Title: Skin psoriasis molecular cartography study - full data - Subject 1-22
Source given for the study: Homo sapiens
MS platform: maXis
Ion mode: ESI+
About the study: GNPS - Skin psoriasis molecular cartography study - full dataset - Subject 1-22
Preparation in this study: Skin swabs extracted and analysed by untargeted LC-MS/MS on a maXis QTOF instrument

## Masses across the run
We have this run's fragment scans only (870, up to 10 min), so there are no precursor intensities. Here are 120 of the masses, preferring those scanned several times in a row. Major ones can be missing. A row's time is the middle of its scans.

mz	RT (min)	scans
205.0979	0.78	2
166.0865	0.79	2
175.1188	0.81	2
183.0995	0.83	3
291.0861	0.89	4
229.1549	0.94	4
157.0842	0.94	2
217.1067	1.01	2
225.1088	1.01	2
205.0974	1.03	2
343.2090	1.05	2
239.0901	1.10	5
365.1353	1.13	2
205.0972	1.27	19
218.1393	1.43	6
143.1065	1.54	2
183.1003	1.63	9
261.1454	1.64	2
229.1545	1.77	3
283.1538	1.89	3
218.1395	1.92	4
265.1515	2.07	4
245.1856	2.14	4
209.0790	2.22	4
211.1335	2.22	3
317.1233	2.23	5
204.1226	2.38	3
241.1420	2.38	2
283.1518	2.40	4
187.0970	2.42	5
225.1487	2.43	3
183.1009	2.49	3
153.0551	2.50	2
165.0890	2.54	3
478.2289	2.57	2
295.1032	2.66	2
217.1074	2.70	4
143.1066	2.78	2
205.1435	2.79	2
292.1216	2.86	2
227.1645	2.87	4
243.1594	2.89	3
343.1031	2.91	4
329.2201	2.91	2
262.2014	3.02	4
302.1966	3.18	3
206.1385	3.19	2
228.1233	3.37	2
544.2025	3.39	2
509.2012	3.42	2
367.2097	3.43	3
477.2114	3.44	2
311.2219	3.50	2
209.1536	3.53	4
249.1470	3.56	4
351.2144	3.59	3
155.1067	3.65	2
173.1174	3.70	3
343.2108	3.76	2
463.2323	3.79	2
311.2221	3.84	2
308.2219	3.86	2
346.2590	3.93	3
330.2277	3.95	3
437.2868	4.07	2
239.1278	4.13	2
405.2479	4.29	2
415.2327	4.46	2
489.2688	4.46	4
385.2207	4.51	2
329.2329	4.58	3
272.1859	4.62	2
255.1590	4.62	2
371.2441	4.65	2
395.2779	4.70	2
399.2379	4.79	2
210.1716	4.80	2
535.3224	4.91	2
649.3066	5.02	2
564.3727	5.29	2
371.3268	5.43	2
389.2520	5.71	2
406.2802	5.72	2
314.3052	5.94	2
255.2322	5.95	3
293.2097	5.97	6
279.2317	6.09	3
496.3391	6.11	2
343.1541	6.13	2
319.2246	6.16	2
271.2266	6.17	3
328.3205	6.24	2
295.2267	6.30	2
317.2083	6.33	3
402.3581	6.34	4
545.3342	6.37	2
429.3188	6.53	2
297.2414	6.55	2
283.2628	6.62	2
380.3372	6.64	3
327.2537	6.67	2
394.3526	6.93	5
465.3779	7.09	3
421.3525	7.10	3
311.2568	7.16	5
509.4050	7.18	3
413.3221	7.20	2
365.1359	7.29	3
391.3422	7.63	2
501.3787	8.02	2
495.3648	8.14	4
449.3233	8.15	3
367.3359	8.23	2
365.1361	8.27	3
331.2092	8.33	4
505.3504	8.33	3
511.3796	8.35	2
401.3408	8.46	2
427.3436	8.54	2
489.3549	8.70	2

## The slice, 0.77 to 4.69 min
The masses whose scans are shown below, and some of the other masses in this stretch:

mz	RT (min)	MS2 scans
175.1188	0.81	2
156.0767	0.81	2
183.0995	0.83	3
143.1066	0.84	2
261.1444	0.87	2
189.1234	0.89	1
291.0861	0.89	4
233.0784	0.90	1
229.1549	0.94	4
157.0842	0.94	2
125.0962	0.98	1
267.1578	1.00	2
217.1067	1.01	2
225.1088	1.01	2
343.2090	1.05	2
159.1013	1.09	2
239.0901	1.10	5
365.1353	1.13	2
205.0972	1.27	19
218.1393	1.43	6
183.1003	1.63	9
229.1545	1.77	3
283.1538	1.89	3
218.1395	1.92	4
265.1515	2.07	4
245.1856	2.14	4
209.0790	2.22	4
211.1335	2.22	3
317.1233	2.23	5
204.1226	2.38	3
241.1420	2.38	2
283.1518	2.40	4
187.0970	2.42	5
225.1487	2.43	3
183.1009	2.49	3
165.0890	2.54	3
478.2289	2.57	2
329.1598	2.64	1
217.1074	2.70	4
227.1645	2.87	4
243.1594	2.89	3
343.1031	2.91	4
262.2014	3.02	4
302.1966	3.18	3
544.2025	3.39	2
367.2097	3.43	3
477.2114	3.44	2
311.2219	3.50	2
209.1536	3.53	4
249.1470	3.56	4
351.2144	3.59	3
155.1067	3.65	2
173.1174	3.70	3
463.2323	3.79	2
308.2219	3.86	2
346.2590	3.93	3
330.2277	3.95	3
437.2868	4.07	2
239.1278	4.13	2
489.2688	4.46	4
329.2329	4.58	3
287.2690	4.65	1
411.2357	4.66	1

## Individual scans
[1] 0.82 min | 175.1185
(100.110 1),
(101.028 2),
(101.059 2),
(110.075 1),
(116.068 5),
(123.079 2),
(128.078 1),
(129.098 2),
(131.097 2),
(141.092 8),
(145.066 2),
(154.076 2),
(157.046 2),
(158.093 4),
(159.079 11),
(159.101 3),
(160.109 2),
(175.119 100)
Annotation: Tentative composition C6H15N4O2+. A better scan would help confirm this.

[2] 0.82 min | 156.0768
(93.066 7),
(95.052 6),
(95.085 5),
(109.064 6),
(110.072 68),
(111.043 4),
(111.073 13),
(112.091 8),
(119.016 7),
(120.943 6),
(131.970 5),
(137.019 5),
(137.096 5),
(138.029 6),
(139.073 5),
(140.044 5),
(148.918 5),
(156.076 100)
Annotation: Ion C6H10N3O2+, likely [M+H]+ of C6H9N3O2; structure open. Likely class: Carboxylic acids and derivatives.
Candidates for C6H9N3O2 [M+H]+, with the chance of each:
histidine, NC(Cc1c[nH]cn1)C(=O)O: 15%
not listed: 85%
Peak formulas, by exact mass:
110.072: C5H8N3+ (loss of CH2O2)
140.044: C5H6N3O2+ (loss of CH4)
156.076: C6H10N3O2+ (precursor)

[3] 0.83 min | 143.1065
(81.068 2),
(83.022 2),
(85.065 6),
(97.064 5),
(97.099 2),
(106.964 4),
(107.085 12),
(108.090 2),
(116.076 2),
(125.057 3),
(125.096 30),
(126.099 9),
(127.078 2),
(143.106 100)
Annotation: Ion C8H15O2+, likely [M+H]+ of C8H14O2; structure open. A better scan would help confirm this.
Peak formulas, by exact mass:
85.065: C5H9O+ (loss of C3H6O)
97.064: C6H9O+ (loss of C2H6O)
107.085: C8H11+ (loss of 2 H2O)
125.096: C8H13O+ (loss of H2O)
143.106: C8H15O2+ (precursor)

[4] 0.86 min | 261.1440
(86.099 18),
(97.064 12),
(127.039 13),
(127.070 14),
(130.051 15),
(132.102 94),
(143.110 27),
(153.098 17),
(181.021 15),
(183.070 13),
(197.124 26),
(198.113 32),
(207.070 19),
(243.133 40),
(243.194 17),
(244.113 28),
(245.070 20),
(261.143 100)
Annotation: Ion C11H21N2O5+, likely [M+H]+ of C11H20N2O5; structure open.

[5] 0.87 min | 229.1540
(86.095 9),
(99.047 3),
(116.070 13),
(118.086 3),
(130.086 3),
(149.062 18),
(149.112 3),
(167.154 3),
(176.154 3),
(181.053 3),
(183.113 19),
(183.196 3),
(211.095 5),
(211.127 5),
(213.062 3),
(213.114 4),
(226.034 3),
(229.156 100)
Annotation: Tentative composition C11H21N2O3+. This spectrum alone may not be enough to confirm it.

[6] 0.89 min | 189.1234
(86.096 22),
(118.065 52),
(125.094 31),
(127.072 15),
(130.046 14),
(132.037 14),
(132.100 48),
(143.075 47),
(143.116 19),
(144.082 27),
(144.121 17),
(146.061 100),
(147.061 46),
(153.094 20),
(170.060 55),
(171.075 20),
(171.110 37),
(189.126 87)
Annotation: Ion C8H17N2O3+, likely [M+H]+ of C8H16N2O3; structure open.

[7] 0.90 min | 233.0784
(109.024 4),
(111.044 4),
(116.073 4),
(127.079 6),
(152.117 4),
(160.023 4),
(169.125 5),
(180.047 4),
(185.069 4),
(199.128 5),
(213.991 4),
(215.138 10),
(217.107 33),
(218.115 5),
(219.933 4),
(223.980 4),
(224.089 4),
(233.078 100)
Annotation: Tentative composition C11H14NaO4+. This ion alone may not settle the call.

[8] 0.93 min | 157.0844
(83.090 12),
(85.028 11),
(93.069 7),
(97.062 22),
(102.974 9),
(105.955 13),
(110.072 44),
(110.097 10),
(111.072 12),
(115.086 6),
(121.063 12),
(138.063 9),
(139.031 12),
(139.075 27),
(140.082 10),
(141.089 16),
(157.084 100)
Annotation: Precursor loses H2O to 139.075, 2 H2O to 121.063, CH2O2 + H2O to 93.069. Low-mass fragments fit 115.086 C5H11N2O+, 85.028 C4H5O2+.

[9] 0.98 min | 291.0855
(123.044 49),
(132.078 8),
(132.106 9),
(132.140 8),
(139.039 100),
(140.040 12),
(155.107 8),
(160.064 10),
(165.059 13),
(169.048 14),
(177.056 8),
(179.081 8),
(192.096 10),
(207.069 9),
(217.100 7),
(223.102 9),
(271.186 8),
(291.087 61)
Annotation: [M+H]+ of C15H14O6; a weak lead is epicatechin, Oc1cc(O)c2c(c1)OC(c1ccc(O)c(O)c1)C(O)C2 or something close to it.
Candidates for C15H14O6 [M+H]+, with the chance of each:
epicatechin, Oc1cc(O)c2c(c1)OC(c1ccc(O)c(O)c1)C(O)C2: 10%
not listed: 90%
Peak formulas, by exact mass:
123.044: C7H7O2+
139.039: C7H7O3+
169.048: C8H9O4+
177.056: C10H9O3+
291.087: C15H15O6+ (precursor)

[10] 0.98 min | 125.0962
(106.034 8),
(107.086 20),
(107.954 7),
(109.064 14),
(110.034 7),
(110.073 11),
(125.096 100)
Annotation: Ion C8H13O+, likely [M+H]+ of C8H12O; structure open.
Candidates for C8H12O [M+H]+, with the chance of each:
2,3-Dimethyl-2-cyclohexen-1-one, CC1=C(C)C(=O)CCC1: 12%
2,3,4-trimethylcyclopent-3-en-1-one, CC1=C(C)C(C)C(=O)C1: 6%
3-ethyl-2-methylcyclopent-2-en-1-one, CCC1=C(C)C(=O)CC1: 3%
not listed: 79%
Peak formulas, by exact mass:
107.086: C8H11+ (loss of H2O)
109.064: C7H9O+ (loss of CH4)
125.096: C8H13O+ (precursor)

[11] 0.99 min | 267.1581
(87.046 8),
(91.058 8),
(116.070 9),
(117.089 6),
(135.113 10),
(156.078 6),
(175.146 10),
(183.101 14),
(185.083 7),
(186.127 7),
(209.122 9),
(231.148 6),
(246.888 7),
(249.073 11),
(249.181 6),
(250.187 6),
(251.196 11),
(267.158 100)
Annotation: Tentative composition C15H23O4+. A better scan would help confirm this.

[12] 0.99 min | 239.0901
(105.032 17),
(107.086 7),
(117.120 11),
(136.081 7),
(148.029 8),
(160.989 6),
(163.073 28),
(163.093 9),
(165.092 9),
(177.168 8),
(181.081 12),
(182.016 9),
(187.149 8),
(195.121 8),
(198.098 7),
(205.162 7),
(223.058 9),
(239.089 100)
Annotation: Tentative composition C10H16NaO5+. This ion alone may not settle the call.

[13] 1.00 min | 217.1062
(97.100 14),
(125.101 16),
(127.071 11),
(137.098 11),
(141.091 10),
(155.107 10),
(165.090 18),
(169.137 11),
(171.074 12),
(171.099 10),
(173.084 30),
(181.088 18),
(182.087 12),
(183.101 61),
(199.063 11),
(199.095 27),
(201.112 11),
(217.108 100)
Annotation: Tentative composition C10H17O5+.

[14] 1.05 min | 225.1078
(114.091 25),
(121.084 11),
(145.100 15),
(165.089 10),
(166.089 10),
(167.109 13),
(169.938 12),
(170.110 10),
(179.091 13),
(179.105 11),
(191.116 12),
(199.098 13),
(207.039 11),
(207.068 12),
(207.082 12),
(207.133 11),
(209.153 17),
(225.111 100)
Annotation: Tentative composition C10H18NaO4+. A better scan would help confirm this.

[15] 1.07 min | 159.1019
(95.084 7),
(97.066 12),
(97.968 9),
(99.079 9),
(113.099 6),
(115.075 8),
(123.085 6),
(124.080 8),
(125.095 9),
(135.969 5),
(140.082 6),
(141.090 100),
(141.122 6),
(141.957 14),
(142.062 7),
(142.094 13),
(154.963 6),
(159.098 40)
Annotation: The ion is C8H15O3+. A better scan would help confirm this.

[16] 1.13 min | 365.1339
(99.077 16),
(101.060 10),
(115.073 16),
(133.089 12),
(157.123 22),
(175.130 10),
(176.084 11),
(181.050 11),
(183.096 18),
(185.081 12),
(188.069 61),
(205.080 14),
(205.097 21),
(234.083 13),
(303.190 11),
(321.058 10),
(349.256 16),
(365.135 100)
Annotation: Tentative composition C20H22NaO5+. This ion alone may not settle the call.

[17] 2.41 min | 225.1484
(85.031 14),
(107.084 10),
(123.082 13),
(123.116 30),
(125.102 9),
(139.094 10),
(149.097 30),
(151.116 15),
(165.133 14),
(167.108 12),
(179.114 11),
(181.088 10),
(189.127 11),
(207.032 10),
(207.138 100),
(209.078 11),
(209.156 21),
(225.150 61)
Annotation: The ion is C13H21O3+.
Peak formulas, by exact mass:
107.084: C8H11+
123.082: C8H11O+
123.116: C9H15+
149.097: C10H13O+ (loss of C3H8O2)
167.108: C10H15O2+ (loss of C3H6O)
189.127: C13H17O+ (loss of 2 H2O)
207.138: C13H19O2+ (loss of H2O)
225.150: C13H21O3+ (precursor)

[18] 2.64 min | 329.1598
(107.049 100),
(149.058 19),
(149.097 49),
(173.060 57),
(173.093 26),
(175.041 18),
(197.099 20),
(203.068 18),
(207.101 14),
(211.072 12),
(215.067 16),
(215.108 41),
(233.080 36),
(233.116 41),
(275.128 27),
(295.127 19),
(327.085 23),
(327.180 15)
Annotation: Ion C16H25O7+, likely [M+H]+ of C16H24O7; structure open.
Candidates for C16H24O7 [M+H]+, with the chance of each:
Rhododendrin, CC(CCc1ccc(O)cc1)OC1OC(CO)C(O)C(O)C1O: 38%
CC(O)CCc1ccc(OC2OC(CO)C(O)C(O)C2O)cc1: 5%
not listed: 57%
Peak formulas, by exact mass:
107.049: C7H7O+
149.058: C9H9O2+
149.097: C10H13O+
173.060: C11H9O2+
207.101: C12H15O3+
215.108: C14H15O2+
233.080: C13H13O4+
233.116: C14H17O3+
275.128: C16H19O4+ (loss of 3 H2O)

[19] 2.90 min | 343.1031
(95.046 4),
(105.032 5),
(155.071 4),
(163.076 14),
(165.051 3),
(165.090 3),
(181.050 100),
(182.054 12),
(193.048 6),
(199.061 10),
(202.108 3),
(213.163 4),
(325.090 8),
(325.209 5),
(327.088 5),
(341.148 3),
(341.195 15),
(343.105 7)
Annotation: The ion is C15H19O9+.
Peak formulas, by exact mass:
163.076: C10H11O2+
181.050: C9H9O4+
193.048: C10H9O4+
199.061: C9H11O5+
325.090: C15H17O8+ (loss of H2O)
343.105: C15H19O9+ (precursor)

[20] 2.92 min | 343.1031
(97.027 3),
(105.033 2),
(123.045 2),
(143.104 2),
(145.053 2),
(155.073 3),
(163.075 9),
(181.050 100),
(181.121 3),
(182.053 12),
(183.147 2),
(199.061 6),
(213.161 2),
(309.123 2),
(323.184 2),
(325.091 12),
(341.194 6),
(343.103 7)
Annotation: The ion is C15H19O9+.
Peak formulas, by exact mass:
163.075: C10H11O2+
181.050: C9H9O4+
199.061: C9H11O5+
325.091: C15H17O8+ (loss of H2O)
343.103: C15H19O9+ (precursor)

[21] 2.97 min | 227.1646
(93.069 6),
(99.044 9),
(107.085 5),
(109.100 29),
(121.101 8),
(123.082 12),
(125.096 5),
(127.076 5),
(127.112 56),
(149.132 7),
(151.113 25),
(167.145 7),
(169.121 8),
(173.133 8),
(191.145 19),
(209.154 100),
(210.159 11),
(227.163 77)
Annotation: Level 3: related to the [M+H]+ ion of gamma-Decalactone, CCCCCCC1CCC(=O)O1, with +C3H4O (+56.0262 Da). Ion C13H23O3+, neutral C13H22O3. The link is tentative.
Peak formulas, by exact mass:
93.069: C7H9+
107.085: C8H11+
109.100: C8H13+
125.096: C8H13O+
127.076: C7H11O2+
127.112: C8H15O+
169.121: C10H17O2+ (loss of C3H6O)
209.154: C13H21O2+ (loss of H2O)
227.163: C13H23O3+ (precursor)

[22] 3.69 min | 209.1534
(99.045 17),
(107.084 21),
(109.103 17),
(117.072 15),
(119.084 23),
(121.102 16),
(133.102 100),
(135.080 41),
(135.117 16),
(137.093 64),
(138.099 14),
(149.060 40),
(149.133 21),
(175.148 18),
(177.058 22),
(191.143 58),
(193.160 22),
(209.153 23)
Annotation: The ion is C13H21O2+.
Peak formulas, by exact mass:
99.045: C5H7O2+
107.084: C8H11+
119.084: C9H11+ (loss of C4H10O2)
121.102: C9H13+ (loss of C4H8O2)
133.102: C10H13+ (loss of C3H8O2)
135.080: C9H11O+ (loss of C4H10O)
135.117: C10H15+ (loss of C3H6O2)
149.133: C11H17+ (loss of C2H4O2)
191.143: C13H19O+ (loss of H2O)
209.153: C13H21O2+ (precursor)

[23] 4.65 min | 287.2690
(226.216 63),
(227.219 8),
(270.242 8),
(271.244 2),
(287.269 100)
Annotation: Ion C16H35N2O2+, likely [M+H]+ of C16H34N2O2; structure open.
Candidates for C16H34N2O2 [M+H]+, with the chance of each:
N-[2-(2-hydroxyethylamino)ethyl]dodecanamide, CCCCCCCCCCCC(=O)NCCNCCO: 47%
N-(2-aminoethyl)-N-(2-hydroxyethyl)dodecanamide, CCCCCCCCCCCC(=O)N(CCN)CCO: 5%
not listed: 48%
Peak formulas, by exact mass:
226.216: C14H28NO+ (loss of C2H7NO)
270.242: C16H32NO2+ (loss of NH3)
287.269: C16H35N2O2+ (precursor)

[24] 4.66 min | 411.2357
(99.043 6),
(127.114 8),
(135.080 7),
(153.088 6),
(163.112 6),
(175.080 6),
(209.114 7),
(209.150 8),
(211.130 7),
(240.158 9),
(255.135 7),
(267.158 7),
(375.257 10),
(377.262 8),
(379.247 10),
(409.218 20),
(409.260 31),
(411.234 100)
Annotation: Unknown.

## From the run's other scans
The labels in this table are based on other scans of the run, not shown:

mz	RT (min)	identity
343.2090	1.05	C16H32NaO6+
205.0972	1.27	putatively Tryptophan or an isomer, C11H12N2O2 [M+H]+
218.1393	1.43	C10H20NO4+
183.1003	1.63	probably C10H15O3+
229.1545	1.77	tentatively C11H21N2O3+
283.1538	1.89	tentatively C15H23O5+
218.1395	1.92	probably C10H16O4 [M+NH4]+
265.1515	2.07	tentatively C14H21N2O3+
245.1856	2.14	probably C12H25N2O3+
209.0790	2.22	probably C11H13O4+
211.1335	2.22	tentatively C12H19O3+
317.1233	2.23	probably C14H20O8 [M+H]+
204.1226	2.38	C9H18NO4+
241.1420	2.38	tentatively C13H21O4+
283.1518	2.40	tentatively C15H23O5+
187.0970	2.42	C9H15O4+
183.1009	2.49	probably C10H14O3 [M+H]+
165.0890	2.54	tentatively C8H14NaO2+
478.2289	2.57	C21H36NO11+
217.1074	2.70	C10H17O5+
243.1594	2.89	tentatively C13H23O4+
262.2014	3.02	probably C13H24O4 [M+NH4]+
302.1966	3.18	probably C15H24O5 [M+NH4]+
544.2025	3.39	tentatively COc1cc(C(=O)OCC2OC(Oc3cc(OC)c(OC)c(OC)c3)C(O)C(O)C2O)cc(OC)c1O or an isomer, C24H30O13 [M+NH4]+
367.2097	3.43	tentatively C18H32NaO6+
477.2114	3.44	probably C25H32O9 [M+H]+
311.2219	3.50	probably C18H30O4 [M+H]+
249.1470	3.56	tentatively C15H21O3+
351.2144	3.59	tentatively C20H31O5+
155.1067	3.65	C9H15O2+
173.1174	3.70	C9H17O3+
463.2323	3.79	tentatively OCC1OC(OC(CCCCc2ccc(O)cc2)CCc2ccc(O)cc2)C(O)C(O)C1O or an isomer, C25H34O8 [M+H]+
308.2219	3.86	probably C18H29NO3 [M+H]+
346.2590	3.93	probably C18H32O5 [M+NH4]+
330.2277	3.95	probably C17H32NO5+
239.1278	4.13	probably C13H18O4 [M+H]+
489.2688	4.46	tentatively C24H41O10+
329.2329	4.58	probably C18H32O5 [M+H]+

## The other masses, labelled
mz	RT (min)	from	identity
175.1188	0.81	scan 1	tentatively C6H15N4O2+
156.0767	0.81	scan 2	probably C6H9N3O2 [M+H]+
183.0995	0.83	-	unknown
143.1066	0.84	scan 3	probably C8H14O2 [M+H]+
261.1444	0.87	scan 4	probably C11H20N2O5 [M+H]+
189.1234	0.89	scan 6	probably C8H16N2O3 [M+H]+
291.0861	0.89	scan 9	tentatively epicatechin or an isomer, C15H14O6 [M+H]+
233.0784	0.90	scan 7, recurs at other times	tentatively C11H14NaO4+ (perhaps background, or a peak's tail)
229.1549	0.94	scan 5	tentatively C11H21N2O3+
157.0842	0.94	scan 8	unknown
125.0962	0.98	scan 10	probably C8H12O [M+H]+
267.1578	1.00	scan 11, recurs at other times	tentatively C15H23O4+ (perhaps background, or a peak's tail)
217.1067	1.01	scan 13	tentatively C10H17O5+
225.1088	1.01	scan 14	tentatively C10H18NaO4+
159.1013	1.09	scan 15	probably C8H15O3+
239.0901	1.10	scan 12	tentatively C10H16NaO5+
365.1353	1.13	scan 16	tentatively C20H22NaO5+
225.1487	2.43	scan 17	C13H21O3+
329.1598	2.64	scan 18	probably C16H24O7 [M+H]+
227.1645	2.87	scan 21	probably C13H22O3 [M+H]+
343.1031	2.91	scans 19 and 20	C15H19O9+
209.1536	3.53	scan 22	C13H21O2+
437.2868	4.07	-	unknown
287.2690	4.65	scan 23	probably C16H34N2O2 [M+H]+
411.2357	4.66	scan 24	unknown